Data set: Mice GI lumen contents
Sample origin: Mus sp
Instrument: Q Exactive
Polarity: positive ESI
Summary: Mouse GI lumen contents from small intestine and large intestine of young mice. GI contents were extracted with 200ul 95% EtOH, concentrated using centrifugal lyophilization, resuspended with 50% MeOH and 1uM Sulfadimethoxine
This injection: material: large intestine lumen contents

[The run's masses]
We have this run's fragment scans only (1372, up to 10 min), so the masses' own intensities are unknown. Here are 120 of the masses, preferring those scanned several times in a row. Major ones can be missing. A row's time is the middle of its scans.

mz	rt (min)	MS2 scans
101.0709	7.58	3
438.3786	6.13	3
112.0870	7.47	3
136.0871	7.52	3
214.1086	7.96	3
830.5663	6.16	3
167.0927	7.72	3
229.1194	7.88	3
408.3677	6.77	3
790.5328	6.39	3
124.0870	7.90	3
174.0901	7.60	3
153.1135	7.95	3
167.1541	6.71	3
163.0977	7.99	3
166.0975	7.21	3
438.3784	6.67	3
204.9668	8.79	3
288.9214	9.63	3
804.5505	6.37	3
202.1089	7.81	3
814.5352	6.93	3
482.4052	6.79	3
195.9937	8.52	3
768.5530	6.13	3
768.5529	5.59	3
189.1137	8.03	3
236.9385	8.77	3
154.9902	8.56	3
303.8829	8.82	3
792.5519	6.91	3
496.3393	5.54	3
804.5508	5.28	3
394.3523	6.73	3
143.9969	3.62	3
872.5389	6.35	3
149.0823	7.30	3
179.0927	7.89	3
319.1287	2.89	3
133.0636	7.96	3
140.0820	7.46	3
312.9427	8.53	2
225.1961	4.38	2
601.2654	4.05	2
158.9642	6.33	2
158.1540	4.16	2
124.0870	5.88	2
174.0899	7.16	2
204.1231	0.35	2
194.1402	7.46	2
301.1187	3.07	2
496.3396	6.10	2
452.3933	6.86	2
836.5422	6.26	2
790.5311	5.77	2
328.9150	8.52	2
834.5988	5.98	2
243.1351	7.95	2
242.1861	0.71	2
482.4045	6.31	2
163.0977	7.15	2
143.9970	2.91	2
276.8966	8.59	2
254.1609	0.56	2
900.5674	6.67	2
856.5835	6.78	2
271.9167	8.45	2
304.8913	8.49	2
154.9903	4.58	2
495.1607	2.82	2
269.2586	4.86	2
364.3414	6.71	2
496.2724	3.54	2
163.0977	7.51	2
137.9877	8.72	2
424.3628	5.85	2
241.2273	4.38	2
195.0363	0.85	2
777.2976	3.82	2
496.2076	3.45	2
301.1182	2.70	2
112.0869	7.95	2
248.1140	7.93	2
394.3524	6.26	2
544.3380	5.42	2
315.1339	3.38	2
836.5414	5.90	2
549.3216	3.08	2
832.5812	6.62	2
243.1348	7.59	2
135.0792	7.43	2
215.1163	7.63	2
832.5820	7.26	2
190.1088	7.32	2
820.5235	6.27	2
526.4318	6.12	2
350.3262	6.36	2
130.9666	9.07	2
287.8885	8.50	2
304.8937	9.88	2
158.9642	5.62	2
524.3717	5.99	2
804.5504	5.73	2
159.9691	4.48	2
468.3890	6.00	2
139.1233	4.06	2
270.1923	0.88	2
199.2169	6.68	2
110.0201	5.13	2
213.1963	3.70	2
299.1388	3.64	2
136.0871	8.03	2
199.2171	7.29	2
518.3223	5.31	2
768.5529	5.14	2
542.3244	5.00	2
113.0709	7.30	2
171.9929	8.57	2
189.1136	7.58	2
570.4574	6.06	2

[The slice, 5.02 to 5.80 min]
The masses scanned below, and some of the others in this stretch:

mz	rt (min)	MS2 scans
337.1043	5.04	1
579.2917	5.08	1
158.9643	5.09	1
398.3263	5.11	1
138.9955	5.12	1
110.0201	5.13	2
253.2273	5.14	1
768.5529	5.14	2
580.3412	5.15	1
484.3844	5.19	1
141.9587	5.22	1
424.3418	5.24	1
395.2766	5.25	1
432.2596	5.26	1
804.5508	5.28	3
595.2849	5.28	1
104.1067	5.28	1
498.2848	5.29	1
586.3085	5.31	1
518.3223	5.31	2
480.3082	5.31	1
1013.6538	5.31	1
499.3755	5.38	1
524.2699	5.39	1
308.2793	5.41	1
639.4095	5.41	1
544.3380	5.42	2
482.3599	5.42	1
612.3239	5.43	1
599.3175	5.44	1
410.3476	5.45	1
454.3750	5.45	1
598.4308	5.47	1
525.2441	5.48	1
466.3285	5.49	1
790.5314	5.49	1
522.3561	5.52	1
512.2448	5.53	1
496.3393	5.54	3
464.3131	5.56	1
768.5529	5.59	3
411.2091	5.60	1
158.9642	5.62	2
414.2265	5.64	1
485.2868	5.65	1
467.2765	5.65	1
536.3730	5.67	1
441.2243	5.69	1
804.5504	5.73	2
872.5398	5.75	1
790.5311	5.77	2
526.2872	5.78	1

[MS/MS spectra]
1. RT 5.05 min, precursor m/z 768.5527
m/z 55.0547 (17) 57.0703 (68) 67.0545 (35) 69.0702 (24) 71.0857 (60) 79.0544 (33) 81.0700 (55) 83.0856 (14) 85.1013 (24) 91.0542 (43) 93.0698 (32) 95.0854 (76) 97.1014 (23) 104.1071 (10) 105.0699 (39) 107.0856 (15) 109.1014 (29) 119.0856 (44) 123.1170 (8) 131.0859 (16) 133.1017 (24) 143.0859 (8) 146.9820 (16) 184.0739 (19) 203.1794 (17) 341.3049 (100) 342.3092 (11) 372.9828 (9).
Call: Composition C43H79NO8P+; not identified further. Class: Glycerophospholipids.
Peak assignments:
- 55.0547 C4H7+
- 57.0703 C4H9+
- 67.0545 C5H7+
- 69.0702 C5H9+
- 71.0857 C5H11+
- 79.0544 C6H7+
- 81.0700 C6H9+
- 83.0856 C6H11+
- 85.1013 C6H13+
- 91.0542 C7H7+
- 93.0698 C7H9+
- 95.0854 C7H11+
- 97.1014 C7H13+
- 104.1071 C5H14NO+
- 105.0699 C8H9+
- 107.0856 C8H11+
- 109.1014 C8H13+
- 119.0856 C9H11+
- 123.1170 C9H15+
- 131.0859 C10H11+
- 133.1017 C10H13+
- 143.0859 C11H11+
- 184.0739 C5H15NO4P+
- 203.1794 C15H23+
- 341.3049 C21H41O3+

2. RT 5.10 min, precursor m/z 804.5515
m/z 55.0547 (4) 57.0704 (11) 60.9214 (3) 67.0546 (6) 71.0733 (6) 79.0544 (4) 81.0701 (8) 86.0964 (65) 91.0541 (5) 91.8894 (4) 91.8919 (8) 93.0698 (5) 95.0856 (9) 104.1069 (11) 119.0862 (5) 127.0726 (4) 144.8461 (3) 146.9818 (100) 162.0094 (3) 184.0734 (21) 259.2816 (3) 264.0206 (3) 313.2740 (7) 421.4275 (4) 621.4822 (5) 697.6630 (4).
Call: C44H80NNaO8P+; most likely C44H80NO8P as [M+Na]+. No structure assigned. Class: Glycerophospholipids.
Peak assignments:
- 57.0704 C4H9+
- 67.0546 C5H7+
- 79.0544 C6H7+
- 81.0701 C6H9+
- 86.0964 C5H12N+
- 91.0541 C7H7+
- 93.0698 C7H9+
- 95.0856 C7H11+
- 104.1069 C5H14NO+
- 119.0862 C9H11+
- 127.0726 C5H12NaO2+
- 146.9818 C2H5NaO4P+
- 313.2740 C19H37O3+

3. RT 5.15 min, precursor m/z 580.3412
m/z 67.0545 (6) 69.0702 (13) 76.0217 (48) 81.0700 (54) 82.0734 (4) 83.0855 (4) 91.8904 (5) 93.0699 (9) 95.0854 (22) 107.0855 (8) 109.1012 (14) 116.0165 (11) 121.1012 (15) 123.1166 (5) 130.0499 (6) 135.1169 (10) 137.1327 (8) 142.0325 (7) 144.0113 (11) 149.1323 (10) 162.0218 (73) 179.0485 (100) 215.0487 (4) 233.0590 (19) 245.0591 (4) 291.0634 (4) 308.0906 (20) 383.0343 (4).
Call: C30H50N3O6S+; most likely C30H49N3O6S as [M+H]+. No structure assigned. Class: Carboxylic acids and derivatives.
Peak assignments:
- 67.0545 C5H7+
- 69.0702 C5H9+
- 76.0217 C2H6NS+
- 81.0700 C6H9+
- 83.0855 C6H11+
- 93.0699 C7H9+
- 95.0854 C7H11+
- 107.0855 C8H11+
- 109.1012 C8H13+
- 116.0165 C4H6NOS+
- 121.1012 C9H13+
- 123.1166 C9H15+
- 130.0499 C5H8NO3+
- 135.1169 C10H15+
- 137.1327 C10H17+
- 142.0325 C6H8NOS+
- 144.0113 C5H6NO2S+
- 149.1323 C11H17+
- 162.0218 C5H8NO3S+
- 308.0906 C10H18N3O6S+
Structure candidates for C30H49N3O6S [M+H]+, most likely first:
- CC(C)=CCCC(C)=CCCC(C)=CCCC(C)=CCSCC(NC(=O)CCC(N)C(=O)O)C(=O)NCC(=O)O (0.47)
- CC(C)=CCCC(C)=CCCC(C)=CCCC(C)=CCNC(CCC(=O)NC(CS)C(=O)NCC(=O)O)C(=O)O (0.14)
- not listed (0.39)

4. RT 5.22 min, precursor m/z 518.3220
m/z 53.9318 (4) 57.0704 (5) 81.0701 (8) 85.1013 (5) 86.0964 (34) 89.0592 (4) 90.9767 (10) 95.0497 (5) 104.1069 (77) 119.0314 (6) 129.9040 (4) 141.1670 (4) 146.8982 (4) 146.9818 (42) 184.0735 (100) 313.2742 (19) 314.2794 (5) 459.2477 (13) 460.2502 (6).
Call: Composition C24H50NNaO7P+; not identified further. Class: Glycerophospholipids.
Peak assignments:
- 57.0704 C4H9+
- 81.0701 C6H9+
- 85.1013 C6H13+
- 86.0964 C5H12N+
- 95.0497 C6H7O+
- 104.1069 C5H14NO+
- 146.9818 C2H5NaO4P+
- 313.2742 C19H37O3+
- 459.2477 C21H41NaO7P+ loss of C3H9N

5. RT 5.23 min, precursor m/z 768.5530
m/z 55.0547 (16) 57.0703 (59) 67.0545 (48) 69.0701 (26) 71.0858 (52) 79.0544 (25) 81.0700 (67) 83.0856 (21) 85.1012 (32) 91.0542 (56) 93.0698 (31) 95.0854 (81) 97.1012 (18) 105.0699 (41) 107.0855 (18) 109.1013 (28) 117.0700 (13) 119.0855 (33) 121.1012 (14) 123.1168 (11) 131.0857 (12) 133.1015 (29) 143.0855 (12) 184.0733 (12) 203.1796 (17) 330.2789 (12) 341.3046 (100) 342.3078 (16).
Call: Composition C43H79NO8P+; not identified further. Class: Glycerophospholipids.
Peak assignments:
- 55.0547 C4H7+
- 57.0703 C4H9+
- 67.0545 C5H7+
- 69.0701 C5H9+
- 71.0858 C5H11+
- 79.0544 C6H7+
- 81.0700 C6H9+
- 83.0856 C6H11+
- 85.1012 C6H13+
- 91.0542 C7H7+
- 93.0698 C7H9+
- 95.0854 C7H11+
- 97.1012 C7H13+
- 105.0699 C8H9+
- 107.0855 C8H11+
- 109.1013 C8H13+
- 117.0700 C9H9+
- 119.0855 C9H11+
- 121.1012 C9H13+
- 123.1168 C9H15+
- 131.0857 C10H11+
- 133.1015 C10H13+
- 143.0855 C11H11+
- 184.0733 C5H15NO4P+
- 203.1796 C15H23+
- 330.2789 C22H36NO+
- 341.3046 C21H41O3+

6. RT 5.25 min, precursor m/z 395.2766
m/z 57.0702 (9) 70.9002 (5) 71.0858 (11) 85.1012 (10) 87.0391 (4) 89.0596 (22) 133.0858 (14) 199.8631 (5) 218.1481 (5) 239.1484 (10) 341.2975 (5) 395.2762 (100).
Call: C21H40NaO5+; most likely C21H40O5 as [M+Na]+. No structure assigned.
Peak assignments:
- 57.0702 C4H9+
- 71.0858 C5H11+
- 85.1012 C6H13+
- 395.2762 C21H40NaO5+ (precursor)

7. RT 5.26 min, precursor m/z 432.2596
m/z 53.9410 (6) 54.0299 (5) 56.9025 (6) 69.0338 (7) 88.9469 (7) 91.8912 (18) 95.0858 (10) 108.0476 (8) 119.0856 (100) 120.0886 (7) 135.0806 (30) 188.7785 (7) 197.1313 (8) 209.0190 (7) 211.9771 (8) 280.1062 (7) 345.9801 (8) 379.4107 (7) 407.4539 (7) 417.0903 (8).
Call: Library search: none. Tentative formulas, best first: C21H38NO8+, score 0.11. Small ions: 135.0806 C9H11O+, 119.0856 C9H11+, 95.0858 C7H11+, 69.0338 C4H5O+.

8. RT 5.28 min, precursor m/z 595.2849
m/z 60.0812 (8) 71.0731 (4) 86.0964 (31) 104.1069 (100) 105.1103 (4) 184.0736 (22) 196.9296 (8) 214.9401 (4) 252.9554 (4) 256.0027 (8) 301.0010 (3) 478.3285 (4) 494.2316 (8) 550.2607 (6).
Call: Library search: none. Formula: undetermined. Small ions: 104.1069 C5H14NO+, 86.0964 C5H12N+, 60.0812 C3H10N+. Commonly read as 104.1069 (choline), though other structures fit.

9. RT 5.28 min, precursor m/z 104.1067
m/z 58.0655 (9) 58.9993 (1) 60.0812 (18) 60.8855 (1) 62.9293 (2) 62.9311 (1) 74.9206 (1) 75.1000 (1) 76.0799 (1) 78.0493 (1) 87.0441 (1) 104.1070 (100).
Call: Composition C5H14NO+; not identified further. Class: Organonitrogen compounds. Possibly formed in the source.
Peak assignments:
- 58.0655 C3H8N+ loss of C2H6O
- 60.0812 C3H10N+ loss of C2H4O
- 104.1070 C5H14NO+ (precursor)

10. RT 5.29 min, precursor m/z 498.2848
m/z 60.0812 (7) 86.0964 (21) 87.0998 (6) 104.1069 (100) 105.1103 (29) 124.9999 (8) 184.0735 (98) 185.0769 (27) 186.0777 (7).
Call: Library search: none. Formula: undetermined. Small ions: 104.1069 C5H14NO+, 86.0964 C5H12N+, 60.0812 C3H10N+. Commonly read as 104.1069 (choline), though other structures fit.

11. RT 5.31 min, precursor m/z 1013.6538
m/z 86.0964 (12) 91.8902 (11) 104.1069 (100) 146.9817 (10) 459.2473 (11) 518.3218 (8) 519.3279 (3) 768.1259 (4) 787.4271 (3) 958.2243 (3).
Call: Composition C48H100N2NaO14P2+; not identified further. Class: Glycerophospholipids.
Peak assignments:
- 86.0964 C5H12N+
- 104.1069 C5H14NO+
- 146.9817 C2H5NaO4P+
- 518.3218 C24H50NNaO7P+

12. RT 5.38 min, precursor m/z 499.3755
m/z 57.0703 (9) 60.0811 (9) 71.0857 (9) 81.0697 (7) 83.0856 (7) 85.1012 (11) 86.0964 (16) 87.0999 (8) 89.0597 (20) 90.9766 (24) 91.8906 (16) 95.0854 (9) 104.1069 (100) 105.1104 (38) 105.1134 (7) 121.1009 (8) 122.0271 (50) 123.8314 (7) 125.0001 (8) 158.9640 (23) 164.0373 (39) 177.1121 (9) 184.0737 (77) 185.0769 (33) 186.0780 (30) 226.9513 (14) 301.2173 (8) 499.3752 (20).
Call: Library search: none. Formula: undetermined. Small ions: 121.1009 C9H13+, 105.1134 C3H13N4+, 104.1069 C5H14NO+, 95.0854 C7H11+, 89.0597 C4H9O2+, 86.0964 C5H12N+, 85.1012 C6H13+, 83.0856 C6H11+, 81.0697 C6H9+, 71.0857 C5H11+, 60.0811 C3H10N+, 57.0703 C4H9+. Commonly read as 104.1069 (choline), 89.0597 (polyethylene glycol unit), though other structures fit.

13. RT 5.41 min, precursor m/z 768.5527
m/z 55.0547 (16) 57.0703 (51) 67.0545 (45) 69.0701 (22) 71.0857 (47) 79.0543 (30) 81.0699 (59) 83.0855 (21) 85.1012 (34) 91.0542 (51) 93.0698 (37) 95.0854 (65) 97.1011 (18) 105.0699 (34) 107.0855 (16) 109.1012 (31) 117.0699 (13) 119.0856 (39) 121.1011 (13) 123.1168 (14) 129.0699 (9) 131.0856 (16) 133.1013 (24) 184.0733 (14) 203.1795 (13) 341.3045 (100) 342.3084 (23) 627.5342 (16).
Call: Composition C43H79NO8P+; not identified further. Class: Glycerophospholipids.
Peak assignments:
- 55.0547 C4H7+
- 57.0703 C4H9+
- 67.0545 C5H7+
- 69.0701 C5H9+
- 71.0857 C5H11+
- 79.0543 C6H7+
- 81.0699 C6H9+
- 83.0855 C6H11+
- 85.1012 C6H13+
- 91.0542 C7H7+
- 93.0698 C7H9+
- 95.0854 C7H11+
- 97.1011 C7H13+
- 105.0699 C8H9+
- 107.0855 C8H11+
- 109.1012 C8H13+
- 117.0699 C9H9+
- 119.0856 C9H11+
- 121.1011 C9H13+
- 123.1168 C9H15+
- 129.0699 C10H9+
- 131.0856 C10H11+
- 133.1013 C10H13+
- 184.0733 C5H15NO4P+
- 203.1795 C15H23+
- 341.3045 C21H41O3+
- 627.5342 C41H71O4+

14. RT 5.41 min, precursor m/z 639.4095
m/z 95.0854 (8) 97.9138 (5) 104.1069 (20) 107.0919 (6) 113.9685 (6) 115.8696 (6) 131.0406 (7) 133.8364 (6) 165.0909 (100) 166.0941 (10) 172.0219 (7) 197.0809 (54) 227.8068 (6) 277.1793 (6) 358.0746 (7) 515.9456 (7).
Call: Best ion formula, uncertain: C35H59O10+.
Peak assignments:
- 95.0854 C7H11+
- 165.0909 C10H13O2+
- 197.0809 C10H13O4+
- 277.1793 C17H25O3+

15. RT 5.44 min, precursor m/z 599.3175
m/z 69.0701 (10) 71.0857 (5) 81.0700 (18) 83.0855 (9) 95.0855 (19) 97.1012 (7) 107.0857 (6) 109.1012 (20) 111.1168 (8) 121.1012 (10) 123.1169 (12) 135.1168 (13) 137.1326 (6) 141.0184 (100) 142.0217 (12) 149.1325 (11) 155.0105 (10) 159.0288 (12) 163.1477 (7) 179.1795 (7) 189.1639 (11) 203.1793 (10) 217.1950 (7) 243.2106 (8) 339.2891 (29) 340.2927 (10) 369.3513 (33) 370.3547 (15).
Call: Likely the lipid LPI 18:1 (C27H51O12P, [M+H]+). A better scan would help confirm this.
Peak assignments:
- 69.0701 C5H9+
- 71.0857 C5H11+
- 81.0700 C6H9+
- 83.0855 C6H11+
- 95.0855 C7H11+
- 97.1012 C7H13+
- 107.0857 C8H11+
- 109.1012 C8H13+
- 111.1168 C8H15+
- 121.1012 C9H13+
- 123.1169 C9H15+
- 135.1168 C10H15+
- 137.1326 C10H17+
- 141.0184 C6H5O4+
- 149.1325 C11H17+
- 155.0105 C3H8O5P+
- 159.0288 C6H7O5+
- 163.1477 C12H19+
- 179.1795 C13H23+
- 189.1639 C14H21+
- 203.1793 C15H23+
- 217.1950 C16H25+
- 243.2106 C18H27+
- 339.2891 C21H39O3+

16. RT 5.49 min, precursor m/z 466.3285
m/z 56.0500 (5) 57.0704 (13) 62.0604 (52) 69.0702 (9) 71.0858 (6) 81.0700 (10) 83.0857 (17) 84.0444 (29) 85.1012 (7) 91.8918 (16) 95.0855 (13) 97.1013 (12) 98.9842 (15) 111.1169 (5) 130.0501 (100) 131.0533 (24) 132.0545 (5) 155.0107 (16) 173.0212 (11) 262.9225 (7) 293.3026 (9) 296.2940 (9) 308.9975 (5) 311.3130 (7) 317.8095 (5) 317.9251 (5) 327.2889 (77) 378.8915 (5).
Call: Best ion formula, uncertain: C23H49NO6P+. The call may need more than this one scan.
Peak assignments:
- 56.0500 C3H6N+
- 57.0704 C4H9+
- 62.0604 C2H8NO+
- 69.0702 C5H9+
- 71.0858 C5H11+
- 81.0700 C6H9+
- 83.0857 C6H11+
- 84.0444 C4H6NO+
- 85.1012 C6H13+
- 95.0855 C7H11+
- 97.1013 C7H13+
- 98.9842 H4O4P+
- 111.1169 C8H15+
- 130.0501 C5H8NO3+
- 155.0107 C3H8O5P+
- 173.0212 C3H10O6P+
- 296.2940 C19H38NO+
- 327.2889 C20H39O3+

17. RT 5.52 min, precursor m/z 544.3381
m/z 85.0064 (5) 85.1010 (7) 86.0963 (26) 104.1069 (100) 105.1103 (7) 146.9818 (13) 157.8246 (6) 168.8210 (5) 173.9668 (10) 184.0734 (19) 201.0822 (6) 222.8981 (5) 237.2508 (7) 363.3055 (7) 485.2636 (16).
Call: C26H52NNaO7P+; most likely C26H52NO7P as [M+Na]+. No structure assigned. Class: Glycerophospholipids.
Peak assignments:
- 85.1010 C6H13+
- 86.0963 C5H12N+
- 104.1069 C5H14NO+
- 146.9818 C2H5NaO4P+
- 485.2636 C23H43NaO7P+ loss of C3H9N

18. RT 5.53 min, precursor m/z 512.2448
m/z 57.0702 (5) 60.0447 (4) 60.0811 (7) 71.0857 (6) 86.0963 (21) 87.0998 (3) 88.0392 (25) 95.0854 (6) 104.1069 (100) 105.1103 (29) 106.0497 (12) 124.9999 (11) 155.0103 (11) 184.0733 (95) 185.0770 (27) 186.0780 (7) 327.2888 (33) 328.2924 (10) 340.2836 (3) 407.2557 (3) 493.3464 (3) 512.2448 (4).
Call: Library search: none. Formula: undetermined. Small ions: 106.0497 C3H8NO3+, 104.1069 C5H14NO+, 95.0854 C7H11+, 88.0392 C3H6NO2+, 86.0963 C5H12N+, 71.0857 C5H11+, 60.0811 C3H10N+. Commonly read as 104.1069 (choline), though other structures fit.

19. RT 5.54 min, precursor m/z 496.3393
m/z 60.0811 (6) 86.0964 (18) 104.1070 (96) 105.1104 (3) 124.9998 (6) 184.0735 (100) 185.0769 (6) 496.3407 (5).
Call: Fragments are those of a lysophosphatidylcholine. Mass fits LPC 16:0, C24H50NO7P, as [M+H]+.
Peak assignments:
- 60.0811 C3H10N+
- 86.0964 C5H12N+
- 104.1070 C5H14NO+
- 124.9998 C2H6O4P+
- 184.0735 C5H15NO4P+
- 496.3407 C24H51NO7P+ (precursor)

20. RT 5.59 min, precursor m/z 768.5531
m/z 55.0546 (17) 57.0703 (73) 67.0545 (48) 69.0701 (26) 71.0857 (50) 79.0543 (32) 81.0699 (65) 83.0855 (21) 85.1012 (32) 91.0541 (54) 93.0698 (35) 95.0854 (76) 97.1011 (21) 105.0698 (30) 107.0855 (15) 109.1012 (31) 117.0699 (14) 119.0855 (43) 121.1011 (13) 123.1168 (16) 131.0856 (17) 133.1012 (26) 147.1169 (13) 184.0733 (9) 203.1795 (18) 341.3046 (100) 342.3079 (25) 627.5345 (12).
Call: Composition C43H79NO8P+; not identified further. Class: Glycerophospholipids.
Peak assignments:
- 55.0546 C4H7+
- 57.0703 C4H9+
- 67.0545 C5H7+
- 69.0701 C5H9+
- 71.0857 C5H11+
- 79.0543 C6H7+
- 81.0699 C6H9+
- 83.0855 C6H11+
- 85.1012 C6H13+
- 91.0541 C7H7+
- 93.0698 C7H9+
- 95.0854 C7H11+
- 97.1011 C7H13+
- 105.0698 C8H9+
- 107.0855 C8H11+
- 109.1012 C8H13+
- 117.0699 C9H9+
- 119.0855 C9H11+
- 121.1011 C9H13+
- 123.1168 C9H15+
- 131.0856 C10H11+
- 133.1012 C10H13+
- 147.1169 C11H15+
- 184.0733 C5H15NO4P+
- 203.1795 C15H23+
- 341.3046 C21H41O3+
- 627.5345 C41H71O4+

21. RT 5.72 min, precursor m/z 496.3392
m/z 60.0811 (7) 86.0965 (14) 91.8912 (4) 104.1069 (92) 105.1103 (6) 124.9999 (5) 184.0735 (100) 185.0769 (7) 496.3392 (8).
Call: Fragments are those of a lysophosphatidylcholine. Mass fits LPC 16:0, C24H50NO7P, as [M+H]+.
Peak assignments:
- 60.0811 C3H10N+
- 86.0965 C5H12N+
- 104.1069 C5H14NO+
- 124.9999 C2H6O4P+
- 184.0735 C5H15NO4P+
- 496.3392 C24H51NO7P+ (precursor)

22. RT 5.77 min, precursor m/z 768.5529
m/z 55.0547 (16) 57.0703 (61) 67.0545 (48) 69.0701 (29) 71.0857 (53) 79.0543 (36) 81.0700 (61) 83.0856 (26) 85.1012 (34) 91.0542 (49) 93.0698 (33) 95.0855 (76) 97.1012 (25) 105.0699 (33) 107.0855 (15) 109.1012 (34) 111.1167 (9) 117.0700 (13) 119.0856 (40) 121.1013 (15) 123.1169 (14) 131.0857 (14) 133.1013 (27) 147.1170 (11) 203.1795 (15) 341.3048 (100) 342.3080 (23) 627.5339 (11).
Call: Composition C43H79NO8P+; not identified further. Class: Glycerophospholipids.
Peak assignments:
- 55.0547 C4H7+
- 57.0703 C4H9+
- 67.0545 C5H7+
- 69.0701 C5H9+
- 71.0857 C5H11+
- 79.0543 C6H7+
- 81.0700 C6H9+
- 83.0856 C6H11+
- 85.1012 C6H13+
- 91.0542 C7H7+
- 93.0698 C7H9+
- 95.0855 C7H11+
- 97.1012 C7H13+
- 105.0699 C8H9+
- 107.0855 C8H11+
- 109.1012 C8H13+
- 111.1167 C8H15+
- 117.0700 C9H9+
- 119.0856 C9H11+
- 121.1013 C9H13+
- 123.1169 C9H15+
- 131.0857 C10H11+
- 133.1013 C10H13+
- 147.1170 C11H15+
- 203.1795 C15H23+
- 341.3048 C21H41O3+
- 627.5339 C41H71O4+

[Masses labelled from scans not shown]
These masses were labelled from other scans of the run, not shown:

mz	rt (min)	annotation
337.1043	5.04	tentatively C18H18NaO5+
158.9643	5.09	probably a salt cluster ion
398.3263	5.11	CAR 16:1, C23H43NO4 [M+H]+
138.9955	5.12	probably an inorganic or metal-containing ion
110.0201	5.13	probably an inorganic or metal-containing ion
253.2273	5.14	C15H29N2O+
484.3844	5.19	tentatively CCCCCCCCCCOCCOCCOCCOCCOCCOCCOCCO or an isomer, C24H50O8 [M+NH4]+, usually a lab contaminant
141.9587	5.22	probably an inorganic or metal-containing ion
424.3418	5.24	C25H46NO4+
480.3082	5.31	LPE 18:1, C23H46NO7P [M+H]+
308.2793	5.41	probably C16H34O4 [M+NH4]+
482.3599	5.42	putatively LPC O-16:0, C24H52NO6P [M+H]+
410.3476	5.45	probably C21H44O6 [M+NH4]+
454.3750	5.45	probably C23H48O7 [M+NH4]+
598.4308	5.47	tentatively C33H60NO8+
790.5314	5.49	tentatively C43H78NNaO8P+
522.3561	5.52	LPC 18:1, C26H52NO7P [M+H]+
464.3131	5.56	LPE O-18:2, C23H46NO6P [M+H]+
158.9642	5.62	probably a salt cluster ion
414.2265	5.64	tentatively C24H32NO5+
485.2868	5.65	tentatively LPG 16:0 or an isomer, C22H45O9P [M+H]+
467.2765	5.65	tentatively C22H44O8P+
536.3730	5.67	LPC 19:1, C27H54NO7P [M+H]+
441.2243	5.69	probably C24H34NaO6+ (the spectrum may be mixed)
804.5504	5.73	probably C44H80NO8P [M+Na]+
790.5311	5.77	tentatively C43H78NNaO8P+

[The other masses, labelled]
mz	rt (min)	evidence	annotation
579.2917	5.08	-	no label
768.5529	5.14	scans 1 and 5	C43H79NO8P+
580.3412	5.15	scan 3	probably C30H49N3O6S [M+H]+
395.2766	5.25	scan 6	probably C21H40O5 [M+Na]+
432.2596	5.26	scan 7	no label
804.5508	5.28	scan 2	probably C44H80NO8P [M+Na]+
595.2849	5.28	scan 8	no label
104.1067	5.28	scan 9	C5H14NO+
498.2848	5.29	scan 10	no label
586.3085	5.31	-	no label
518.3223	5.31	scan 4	C24H50NNaO7P+
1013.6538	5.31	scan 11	C48H100N2NaO14P2+
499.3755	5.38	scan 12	no label
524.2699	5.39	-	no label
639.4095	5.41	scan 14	tentatively C35H59O10+
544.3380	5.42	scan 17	probably C26H52NO7P [M+Na]+
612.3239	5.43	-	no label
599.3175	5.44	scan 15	likely LPI 18:1, C27H51O12P [M+H]+
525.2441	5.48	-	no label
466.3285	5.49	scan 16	tentatively C23H49NO6P+
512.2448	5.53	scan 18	no label
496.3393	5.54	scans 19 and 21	LPC 16:0, C24H50NO7P [M+H]+
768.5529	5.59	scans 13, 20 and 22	C43H79NO8P+
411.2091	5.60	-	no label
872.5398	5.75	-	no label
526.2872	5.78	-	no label